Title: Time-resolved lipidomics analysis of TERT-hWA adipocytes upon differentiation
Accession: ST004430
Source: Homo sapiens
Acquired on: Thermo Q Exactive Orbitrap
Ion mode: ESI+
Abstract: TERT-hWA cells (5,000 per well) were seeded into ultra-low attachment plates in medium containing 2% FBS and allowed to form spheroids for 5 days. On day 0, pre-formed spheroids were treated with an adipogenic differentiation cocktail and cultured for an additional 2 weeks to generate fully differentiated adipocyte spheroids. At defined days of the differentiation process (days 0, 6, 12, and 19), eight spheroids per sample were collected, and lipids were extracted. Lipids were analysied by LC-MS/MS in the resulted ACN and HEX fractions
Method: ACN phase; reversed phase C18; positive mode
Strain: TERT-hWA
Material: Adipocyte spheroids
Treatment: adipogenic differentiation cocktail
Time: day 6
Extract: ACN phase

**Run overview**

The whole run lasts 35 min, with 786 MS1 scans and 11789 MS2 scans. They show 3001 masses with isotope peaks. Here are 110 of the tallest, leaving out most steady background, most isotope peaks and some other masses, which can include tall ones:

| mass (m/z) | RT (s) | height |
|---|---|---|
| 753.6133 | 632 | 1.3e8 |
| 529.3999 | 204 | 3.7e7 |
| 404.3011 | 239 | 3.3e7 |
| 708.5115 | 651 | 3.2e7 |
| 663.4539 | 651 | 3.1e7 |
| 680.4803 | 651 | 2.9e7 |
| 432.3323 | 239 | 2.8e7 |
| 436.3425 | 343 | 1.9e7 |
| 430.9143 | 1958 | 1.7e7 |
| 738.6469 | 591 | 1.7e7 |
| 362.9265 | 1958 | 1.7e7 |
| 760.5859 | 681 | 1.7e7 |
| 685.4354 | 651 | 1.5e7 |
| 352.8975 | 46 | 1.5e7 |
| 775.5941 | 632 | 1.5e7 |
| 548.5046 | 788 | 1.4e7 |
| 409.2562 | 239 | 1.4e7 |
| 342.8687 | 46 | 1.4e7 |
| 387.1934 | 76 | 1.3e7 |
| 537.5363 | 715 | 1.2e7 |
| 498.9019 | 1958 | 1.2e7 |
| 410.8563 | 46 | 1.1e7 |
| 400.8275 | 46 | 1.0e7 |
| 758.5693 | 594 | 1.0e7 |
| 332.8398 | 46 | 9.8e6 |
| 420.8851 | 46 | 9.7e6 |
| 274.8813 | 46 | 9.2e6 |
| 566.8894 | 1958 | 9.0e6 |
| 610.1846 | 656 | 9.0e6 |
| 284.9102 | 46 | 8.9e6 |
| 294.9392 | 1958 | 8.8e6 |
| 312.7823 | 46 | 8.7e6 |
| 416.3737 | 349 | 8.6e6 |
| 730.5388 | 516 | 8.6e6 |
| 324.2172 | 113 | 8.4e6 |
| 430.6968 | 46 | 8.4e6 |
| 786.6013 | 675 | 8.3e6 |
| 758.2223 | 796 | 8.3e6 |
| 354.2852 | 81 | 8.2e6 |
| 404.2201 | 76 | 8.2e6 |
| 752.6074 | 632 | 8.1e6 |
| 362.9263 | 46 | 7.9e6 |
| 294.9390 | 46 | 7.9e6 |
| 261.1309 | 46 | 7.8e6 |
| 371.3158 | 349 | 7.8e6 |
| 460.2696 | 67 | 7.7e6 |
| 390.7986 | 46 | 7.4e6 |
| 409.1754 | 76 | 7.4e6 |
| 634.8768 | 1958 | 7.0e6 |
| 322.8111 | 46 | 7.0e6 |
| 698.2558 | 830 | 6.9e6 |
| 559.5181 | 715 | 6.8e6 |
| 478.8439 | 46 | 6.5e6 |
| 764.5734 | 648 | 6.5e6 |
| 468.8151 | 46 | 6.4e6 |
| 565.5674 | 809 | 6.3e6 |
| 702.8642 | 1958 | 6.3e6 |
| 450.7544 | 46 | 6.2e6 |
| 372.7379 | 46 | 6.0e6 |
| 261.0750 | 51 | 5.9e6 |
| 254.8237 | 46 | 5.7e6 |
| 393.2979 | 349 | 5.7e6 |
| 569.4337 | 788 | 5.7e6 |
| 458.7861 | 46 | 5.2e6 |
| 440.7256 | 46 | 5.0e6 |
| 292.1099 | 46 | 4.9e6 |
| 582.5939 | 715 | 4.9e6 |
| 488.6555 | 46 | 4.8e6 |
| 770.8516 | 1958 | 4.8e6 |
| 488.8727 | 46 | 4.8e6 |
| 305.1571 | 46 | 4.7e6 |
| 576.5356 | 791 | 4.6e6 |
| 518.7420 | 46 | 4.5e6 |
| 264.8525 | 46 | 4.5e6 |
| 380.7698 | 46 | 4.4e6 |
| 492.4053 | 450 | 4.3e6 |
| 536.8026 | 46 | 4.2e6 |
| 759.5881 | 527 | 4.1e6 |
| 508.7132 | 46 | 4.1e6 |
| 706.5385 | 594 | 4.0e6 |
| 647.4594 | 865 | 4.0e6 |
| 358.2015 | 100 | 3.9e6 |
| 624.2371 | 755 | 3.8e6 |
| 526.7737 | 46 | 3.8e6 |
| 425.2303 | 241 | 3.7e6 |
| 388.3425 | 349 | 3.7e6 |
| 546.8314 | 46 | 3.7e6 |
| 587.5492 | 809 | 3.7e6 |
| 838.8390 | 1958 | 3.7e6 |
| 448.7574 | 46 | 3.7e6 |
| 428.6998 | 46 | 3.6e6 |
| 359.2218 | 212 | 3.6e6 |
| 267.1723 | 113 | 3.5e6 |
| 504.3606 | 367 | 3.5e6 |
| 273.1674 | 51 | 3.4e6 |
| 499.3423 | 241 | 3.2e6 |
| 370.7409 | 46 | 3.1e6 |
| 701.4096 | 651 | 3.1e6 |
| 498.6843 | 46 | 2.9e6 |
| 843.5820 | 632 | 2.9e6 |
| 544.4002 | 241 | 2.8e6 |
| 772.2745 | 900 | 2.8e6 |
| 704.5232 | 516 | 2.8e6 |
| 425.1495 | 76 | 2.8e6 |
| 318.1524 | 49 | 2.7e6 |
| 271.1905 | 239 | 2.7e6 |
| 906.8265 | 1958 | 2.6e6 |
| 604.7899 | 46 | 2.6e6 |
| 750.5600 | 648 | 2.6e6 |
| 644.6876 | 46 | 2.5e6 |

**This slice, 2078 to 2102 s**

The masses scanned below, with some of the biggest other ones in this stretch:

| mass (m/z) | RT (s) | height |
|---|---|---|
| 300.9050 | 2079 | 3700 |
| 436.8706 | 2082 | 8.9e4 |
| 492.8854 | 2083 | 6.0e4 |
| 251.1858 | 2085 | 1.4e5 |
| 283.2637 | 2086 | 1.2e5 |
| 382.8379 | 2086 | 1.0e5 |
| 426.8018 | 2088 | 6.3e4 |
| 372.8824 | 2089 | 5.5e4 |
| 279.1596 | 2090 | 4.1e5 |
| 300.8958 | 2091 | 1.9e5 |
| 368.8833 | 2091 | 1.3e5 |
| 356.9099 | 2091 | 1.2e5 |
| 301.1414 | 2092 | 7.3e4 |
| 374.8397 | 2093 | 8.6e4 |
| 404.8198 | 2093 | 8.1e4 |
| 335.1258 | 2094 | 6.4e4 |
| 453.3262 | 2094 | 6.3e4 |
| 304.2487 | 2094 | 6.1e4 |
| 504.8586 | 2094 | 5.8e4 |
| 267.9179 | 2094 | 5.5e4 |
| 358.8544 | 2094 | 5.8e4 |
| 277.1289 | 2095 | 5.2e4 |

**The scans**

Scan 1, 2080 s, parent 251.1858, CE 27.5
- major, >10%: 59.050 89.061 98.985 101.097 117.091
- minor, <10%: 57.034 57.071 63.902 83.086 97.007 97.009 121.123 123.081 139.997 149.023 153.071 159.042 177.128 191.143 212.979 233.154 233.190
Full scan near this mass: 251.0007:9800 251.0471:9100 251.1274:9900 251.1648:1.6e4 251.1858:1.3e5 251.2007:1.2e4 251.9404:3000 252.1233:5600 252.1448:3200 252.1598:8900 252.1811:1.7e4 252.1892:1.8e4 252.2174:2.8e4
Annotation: Likely formula C12H26O5 ([M+H]+, ion C12H27O5+). Likely class: Organooxygen compounds.
Candidates for C12H26O5 [M+H]+, with the chance of each: 31% Tetrapropylene glycol, CC(O)COC(C)COC(C)COC(C)CO; 6% 1-[2-[2-(2-hydroxypropoxy)propoxy]propoxy]propan-2-ol, CC(O)COCC(C)OCC(C)OCC(C)O; 5% 3-[3-[3-(3-hydroxypropoxy)propoxy]propoxy]propan-1-ol, OCCCOCCCOCCCOCCCO; 3% CC(O)COC(C)COCC(C)OCC(C)O; 55% not listed

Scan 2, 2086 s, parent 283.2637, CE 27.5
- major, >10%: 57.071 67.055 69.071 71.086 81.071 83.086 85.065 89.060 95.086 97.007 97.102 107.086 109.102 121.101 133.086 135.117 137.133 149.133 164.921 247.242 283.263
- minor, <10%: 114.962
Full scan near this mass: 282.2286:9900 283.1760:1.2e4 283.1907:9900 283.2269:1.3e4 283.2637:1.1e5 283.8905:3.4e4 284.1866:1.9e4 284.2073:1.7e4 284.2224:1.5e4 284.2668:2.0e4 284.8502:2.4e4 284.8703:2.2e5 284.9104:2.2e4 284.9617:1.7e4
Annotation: Likely formula C18H34O2 ([M+H]+, ion C18H35O2+).

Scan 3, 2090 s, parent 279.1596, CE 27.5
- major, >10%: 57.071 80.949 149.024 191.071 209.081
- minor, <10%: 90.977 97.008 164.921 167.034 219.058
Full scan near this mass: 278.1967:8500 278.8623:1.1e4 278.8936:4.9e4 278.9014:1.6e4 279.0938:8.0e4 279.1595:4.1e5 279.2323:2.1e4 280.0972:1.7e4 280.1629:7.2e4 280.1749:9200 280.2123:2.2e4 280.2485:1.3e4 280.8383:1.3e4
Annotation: Likely formula C16H22O4 ([M+H]+, ion C16H23O4+). Likely class: Benzene and substituted derivatives.
Candidates for C16H22O4 [M+H]+, with the chance of each: 5% 2-O-pentan-2-yl 1-O-propyl benzene-1,2-dicarboxylate, CCCOC(=O)c1ccccc1C(=O)OC(C)CCC; 4% Dibutyl phthalate, CCCCOC(=O)c1ccccc1C(=O)OCCCC; 3% Diisobutyl phthalate, CC(C)COC(=O)c1ccccc1C(=O)OCC(C)C; 88% not listed

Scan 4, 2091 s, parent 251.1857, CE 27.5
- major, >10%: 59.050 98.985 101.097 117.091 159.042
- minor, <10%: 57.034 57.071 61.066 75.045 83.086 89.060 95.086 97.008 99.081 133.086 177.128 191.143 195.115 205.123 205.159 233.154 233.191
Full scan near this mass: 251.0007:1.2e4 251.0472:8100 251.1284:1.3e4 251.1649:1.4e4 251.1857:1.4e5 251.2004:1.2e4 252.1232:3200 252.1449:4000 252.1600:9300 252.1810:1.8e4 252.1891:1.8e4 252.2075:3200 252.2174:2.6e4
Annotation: Likely formula C12H26O5 ([M+H]+, ion C12H27O5+). Likely class: Organooxygen compounds.
Candidates for C12H26O5 [M+H]+, with the chance of each: 31% Tetrapropylene glycol, CC(O)COC(C)COC(C)COC(C)CO; 6% 1-[2-[2-(2-hydroxypropoxy)propoxy]propoxy]propan-2-ol, CC(O)COCC(C)OCC(C)OCC(C)O; 5% 3-[3-[3-(3-hydroxypropoxy)propoxy]propoxy]propan-1-ol, OCCCOCCCOCCCOCCCO; 3% CC(O)COC(C)COCC(C)OCC(C)O; 55% not listed

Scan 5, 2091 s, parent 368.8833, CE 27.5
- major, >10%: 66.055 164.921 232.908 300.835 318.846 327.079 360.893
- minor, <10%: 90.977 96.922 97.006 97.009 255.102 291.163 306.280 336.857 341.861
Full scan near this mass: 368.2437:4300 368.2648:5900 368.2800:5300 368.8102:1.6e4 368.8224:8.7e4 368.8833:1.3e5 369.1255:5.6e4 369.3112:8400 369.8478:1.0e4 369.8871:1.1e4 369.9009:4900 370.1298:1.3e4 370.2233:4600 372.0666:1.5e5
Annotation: Reads as inorganic or metal-containing ion. The spectrum may be mixed.

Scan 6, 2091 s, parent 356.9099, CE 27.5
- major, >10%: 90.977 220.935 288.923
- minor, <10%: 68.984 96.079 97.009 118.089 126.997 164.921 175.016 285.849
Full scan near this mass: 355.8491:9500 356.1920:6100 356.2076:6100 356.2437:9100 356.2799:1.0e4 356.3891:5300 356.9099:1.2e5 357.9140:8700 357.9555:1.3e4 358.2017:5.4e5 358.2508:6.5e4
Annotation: Reads as inorganic or metal-containing ion. A better scan would help confirm this.

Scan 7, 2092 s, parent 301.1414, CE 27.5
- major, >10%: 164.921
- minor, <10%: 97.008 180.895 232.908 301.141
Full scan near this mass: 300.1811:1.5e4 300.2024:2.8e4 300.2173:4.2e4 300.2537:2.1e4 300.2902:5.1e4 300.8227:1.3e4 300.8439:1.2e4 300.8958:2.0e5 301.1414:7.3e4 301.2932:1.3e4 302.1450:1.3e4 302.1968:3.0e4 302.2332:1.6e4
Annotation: The ion is C16H22NaO4+. This ion alone may not settle the call. Much of the strong signal is not assigned to this ion. The spectrum may be mixed.

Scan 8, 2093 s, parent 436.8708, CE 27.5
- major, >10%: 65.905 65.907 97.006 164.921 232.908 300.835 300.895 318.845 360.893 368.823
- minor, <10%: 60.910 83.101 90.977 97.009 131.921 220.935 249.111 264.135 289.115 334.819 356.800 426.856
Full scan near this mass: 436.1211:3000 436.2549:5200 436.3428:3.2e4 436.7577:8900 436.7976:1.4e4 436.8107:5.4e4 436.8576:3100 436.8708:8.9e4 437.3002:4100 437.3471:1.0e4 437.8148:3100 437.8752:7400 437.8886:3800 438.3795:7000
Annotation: Reads as inorganic or metal-containing ion. The spectrum may be mixed.

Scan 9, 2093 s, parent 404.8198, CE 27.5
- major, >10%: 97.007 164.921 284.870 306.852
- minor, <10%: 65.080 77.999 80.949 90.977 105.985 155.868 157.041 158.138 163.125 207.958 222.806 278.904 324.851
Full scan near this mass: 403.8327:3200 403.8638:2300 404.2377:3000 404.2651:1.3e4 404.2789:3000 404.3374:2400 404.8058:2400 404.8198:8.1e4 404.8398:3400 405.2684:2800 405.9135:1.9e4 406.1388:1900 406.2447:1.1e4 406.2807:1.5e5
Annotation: Reads as inorganic or metal-containing ion.

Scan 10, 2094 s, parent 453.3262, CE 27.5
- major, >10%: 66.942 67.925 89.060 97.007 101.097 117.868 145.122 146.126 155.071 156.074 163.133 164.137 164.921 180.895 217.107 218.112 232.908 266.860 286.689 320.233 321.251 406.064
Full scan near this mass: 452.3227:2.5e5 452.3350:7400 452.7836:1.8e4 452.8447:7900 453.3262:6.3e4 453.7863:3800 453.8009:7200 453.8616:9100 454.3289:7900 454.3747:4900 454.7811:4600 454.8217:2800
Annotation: The ion is C22H46NO8+. What was isolated is the M+1 isotope of that ion.

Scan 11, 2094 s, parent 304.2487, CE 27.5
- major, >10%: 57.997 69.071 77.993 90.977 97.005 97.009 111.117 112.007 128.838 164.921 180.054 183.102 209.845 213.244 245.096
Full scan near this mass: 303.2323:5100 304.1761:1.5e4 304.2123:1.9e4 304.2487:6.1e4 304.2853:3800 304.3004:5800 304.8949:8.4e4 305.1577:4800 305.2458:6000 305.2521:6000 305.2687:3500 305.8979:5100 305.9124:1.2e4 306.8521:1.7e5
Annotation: The ion is C16H34NO4+. A better scan would help confirm this. Much of the strong signal is not assigned to this ion.

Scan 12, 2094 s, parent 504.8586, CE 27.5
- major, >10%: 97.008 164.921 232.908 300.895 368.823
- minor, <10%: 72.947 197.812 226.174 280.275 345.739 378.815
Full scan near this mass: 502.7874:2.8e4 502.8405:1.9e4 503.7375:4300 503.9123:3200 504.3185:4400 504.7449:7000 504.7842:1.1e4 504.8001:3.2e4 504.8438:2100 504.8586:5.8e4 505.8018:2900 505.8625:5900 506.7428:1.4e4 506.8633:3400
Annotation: Reads as inorganic or metal-containing ion.

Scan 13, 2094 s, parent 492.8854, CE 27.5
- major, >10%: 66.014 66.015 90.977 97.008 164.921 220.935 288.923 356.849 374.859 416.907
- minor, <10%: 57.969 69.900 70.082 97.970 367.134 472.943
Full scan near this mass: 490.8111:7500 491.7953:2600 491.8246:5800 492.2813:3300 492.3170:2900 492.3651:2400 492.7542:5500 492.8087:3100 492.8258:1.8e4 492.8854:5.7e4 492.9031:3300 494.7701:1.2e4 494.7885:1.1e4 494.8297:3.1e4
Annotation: Reads as inorganic or metal-containing ion.

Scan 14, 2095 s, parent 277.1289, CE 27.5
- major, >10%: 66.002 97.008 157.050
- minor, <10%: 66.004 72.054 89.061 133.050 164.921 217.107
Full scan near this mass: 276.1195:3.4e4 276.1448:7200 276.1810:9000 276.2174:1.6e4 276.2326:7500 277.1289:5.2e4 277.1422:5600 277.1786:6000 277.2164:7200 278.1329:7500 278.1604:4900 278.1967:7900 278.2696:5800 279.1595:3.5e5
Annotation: [M+H]+ of C12H20O7: Triethyl citrate, CCOC(=O)CC(O)(CC(=O)OCC)C(=O)OCC, or an isomer much like it. Likely class: Carboxylic acids and derivatives.
Candidates for C12H20O7 [M+H]+, with the chance of each: 43% Triethyl citrate, CCOC(=O)CC(O)(CC(=O)OCC)C(=O)OCC; 57% not listed

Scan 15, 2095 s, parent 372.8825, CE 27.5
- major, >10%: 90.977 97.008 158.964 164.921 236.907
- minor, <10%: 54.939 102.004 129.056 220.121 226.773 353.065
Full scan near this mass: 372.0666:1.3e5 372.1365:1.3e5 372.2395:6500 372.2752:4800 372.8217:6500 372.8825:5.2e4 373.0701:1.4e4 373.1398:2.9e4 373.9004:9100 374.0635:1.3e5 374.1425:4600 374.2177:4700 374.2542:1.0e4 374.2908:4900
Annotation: Reads as inorganic or metal-containing ion. The spectrum may be mixed.

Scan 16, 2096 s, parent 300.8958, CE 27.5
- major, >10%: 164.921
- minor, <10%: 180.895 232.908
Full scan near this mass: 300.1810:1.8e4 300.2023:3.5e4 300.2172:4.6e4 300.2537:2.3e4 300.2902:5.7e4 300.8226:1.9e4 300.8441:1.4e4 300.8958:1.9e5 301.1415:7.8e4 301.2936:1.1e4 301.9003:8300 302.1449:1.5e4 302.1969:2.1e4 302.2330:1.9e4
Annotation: Reads as inorganic or metal-containing ion.

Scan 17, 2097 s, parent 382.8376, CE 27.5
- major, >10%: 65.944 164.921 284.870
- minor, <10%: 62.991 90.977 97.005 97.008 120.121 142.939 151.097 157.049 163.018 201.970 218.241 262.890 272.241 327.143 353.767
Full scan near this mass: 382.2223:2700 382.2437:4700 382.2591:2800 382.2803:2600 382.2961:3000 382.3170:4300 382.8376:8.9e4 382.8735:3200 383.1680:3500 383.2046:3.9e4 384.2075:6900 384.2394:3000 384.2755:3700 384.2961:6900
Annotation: Reads as inorganic or metal-containing ion.

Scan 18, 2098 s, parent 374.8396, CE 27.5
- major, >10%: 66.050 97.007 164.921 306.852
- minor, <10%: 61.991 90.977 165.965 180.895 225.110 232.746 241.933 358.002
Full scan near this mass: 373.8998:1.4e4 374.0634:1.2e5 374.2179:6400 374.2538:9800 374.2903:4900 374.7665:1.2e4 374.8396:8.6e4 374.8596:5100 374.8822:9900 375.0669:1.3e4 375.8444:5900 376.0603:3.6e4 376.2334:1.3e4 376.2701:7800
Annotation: Reads as inorganic or metal-containing ion.

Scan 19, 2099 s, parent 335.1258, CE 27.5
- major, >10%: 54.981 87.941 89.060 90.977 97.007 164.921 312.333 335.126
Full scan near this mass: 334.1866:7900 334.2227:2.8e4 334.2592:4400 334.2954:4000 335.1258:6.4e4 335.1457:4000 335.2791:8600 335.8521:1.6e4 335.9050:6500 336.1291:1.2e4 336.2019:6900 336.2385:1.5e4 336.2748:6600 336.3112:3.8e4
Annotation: The ion is C19H20NaO4+. This ion alone may not settle the call. Much of the strong signal is not assigned to this ion.

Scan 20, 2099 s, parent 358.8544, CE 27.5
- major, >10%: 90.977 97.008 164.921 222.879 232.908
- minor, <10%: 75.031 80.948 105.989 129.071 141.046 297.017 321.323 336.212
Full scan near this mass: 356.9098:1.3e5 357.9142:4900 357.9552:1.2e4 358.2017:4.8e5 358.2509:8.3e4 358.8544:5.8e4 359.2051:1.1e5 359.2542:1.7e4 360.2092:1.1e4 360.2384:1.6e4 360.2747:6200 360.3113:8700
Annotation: Reads as inorganic or metal-containing ion. The spectrum may be mixed.

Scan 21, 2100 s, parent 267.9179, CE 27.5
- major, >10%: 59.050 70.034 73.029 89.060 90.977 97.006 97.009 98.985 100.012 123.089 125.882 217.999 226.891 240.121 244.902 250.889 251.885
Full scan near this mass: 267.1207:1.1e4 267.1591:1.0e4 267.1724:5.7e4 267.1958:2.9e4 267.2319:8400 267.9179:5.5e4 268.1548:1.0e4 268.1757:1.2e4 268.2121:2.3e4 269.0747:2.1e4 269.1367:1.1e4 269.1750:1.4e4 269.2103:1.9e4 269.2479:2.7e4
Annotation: Reads as inorganic or metal-containing ion. The spectrum may be mixed.

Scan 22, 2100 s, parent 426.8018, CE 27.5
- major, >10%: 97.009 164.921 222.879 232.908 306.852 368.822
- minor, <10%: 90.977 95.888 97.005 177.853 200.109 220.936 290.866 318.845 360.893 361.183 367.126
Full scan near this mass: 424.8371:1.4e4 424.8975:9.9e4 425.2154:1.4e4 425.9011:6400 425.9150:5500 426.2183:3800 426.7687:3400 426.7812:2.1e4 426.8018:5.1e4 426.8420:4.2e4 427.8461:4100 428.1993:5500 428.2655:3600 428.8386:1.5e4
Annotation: Reads as inorganic or metal-containing ion. The spectrum may be mixed.

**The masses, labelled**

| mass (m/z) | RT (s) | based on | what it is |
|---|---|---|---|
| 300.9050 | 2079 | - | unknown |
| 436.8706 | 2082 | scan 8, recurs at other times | probably an inorganic or metal-containing ion (perhaps background, or a peak's tail) |
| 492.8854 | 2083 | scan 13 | probably an inorganic or metal-containing ion |
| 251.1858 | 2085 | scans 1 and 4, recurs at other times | probably C12H26O5 [M+H]+ (perhaps background, or a peak's tail) |
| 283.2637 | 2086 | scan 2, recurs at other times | probably C18H34O2 [M+H]+ (perhaps background, or a peak's tail) |
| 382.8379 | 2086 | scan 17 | probably an inorganic or metal-containing ion |
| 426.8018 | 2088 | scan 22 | probably an inorganic or metal-containing ion |
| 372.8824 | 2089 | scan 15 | probably an inorganic or metal-containing ion |
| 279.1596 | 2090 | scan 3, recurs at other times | probably C16H22O4 [M+H]+ (perhaps background, or a peak's tail) |
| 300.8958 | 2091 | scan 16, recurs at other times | probably an inorganic or metal-containing ion (perhaps background, or a peak's tail) |
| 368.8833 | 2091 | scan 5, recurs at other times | probably an inorganic or metal-containing ion (perhaps background, or a peak's tail) |
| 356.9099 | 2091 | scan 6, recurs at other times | probably an inorganic or metal-containing ion (perhaps background, or a peak's tail) |
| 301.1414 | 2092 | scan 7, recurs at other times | probably C16H22NaO4+ (the spectrum may be mixed) (perhaps background, or a peak's tail) |
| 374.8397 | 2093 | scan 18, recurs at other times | probably an inorganic or metal-containing ion (perhaps background, or a peak's tail) |
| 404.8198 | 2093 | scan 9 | probably an inorganic or metal-containing ion |
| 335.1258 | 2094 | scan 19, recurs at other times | probably C19H20NaO4+ (the spectrum may be mixed) (perhaps background, or a peak's tail) |
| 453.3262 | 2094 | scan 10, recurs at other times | perhaps an isotope peak of C22H46NO8+ (perhaps background, or a peak's tail) |
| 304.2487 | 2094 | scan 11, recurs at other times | probably C16H34NO4+ (the spectrum may be mixed) (perhaps background, or a peak's tail) |
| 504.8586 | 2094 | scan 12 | probably an inorganic or metal-containing ion |
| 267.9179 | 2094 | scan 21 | probably an inorganic or metal-containing ion |
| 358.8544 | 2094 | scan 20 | probably an inorganic or metal-containing ion |
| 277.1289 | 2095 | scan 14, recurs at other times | Triethyl citrate or an isomer, C12H20O7 [M+H]+, usually a lab contaminant (perhaps background, or a peak's tail) |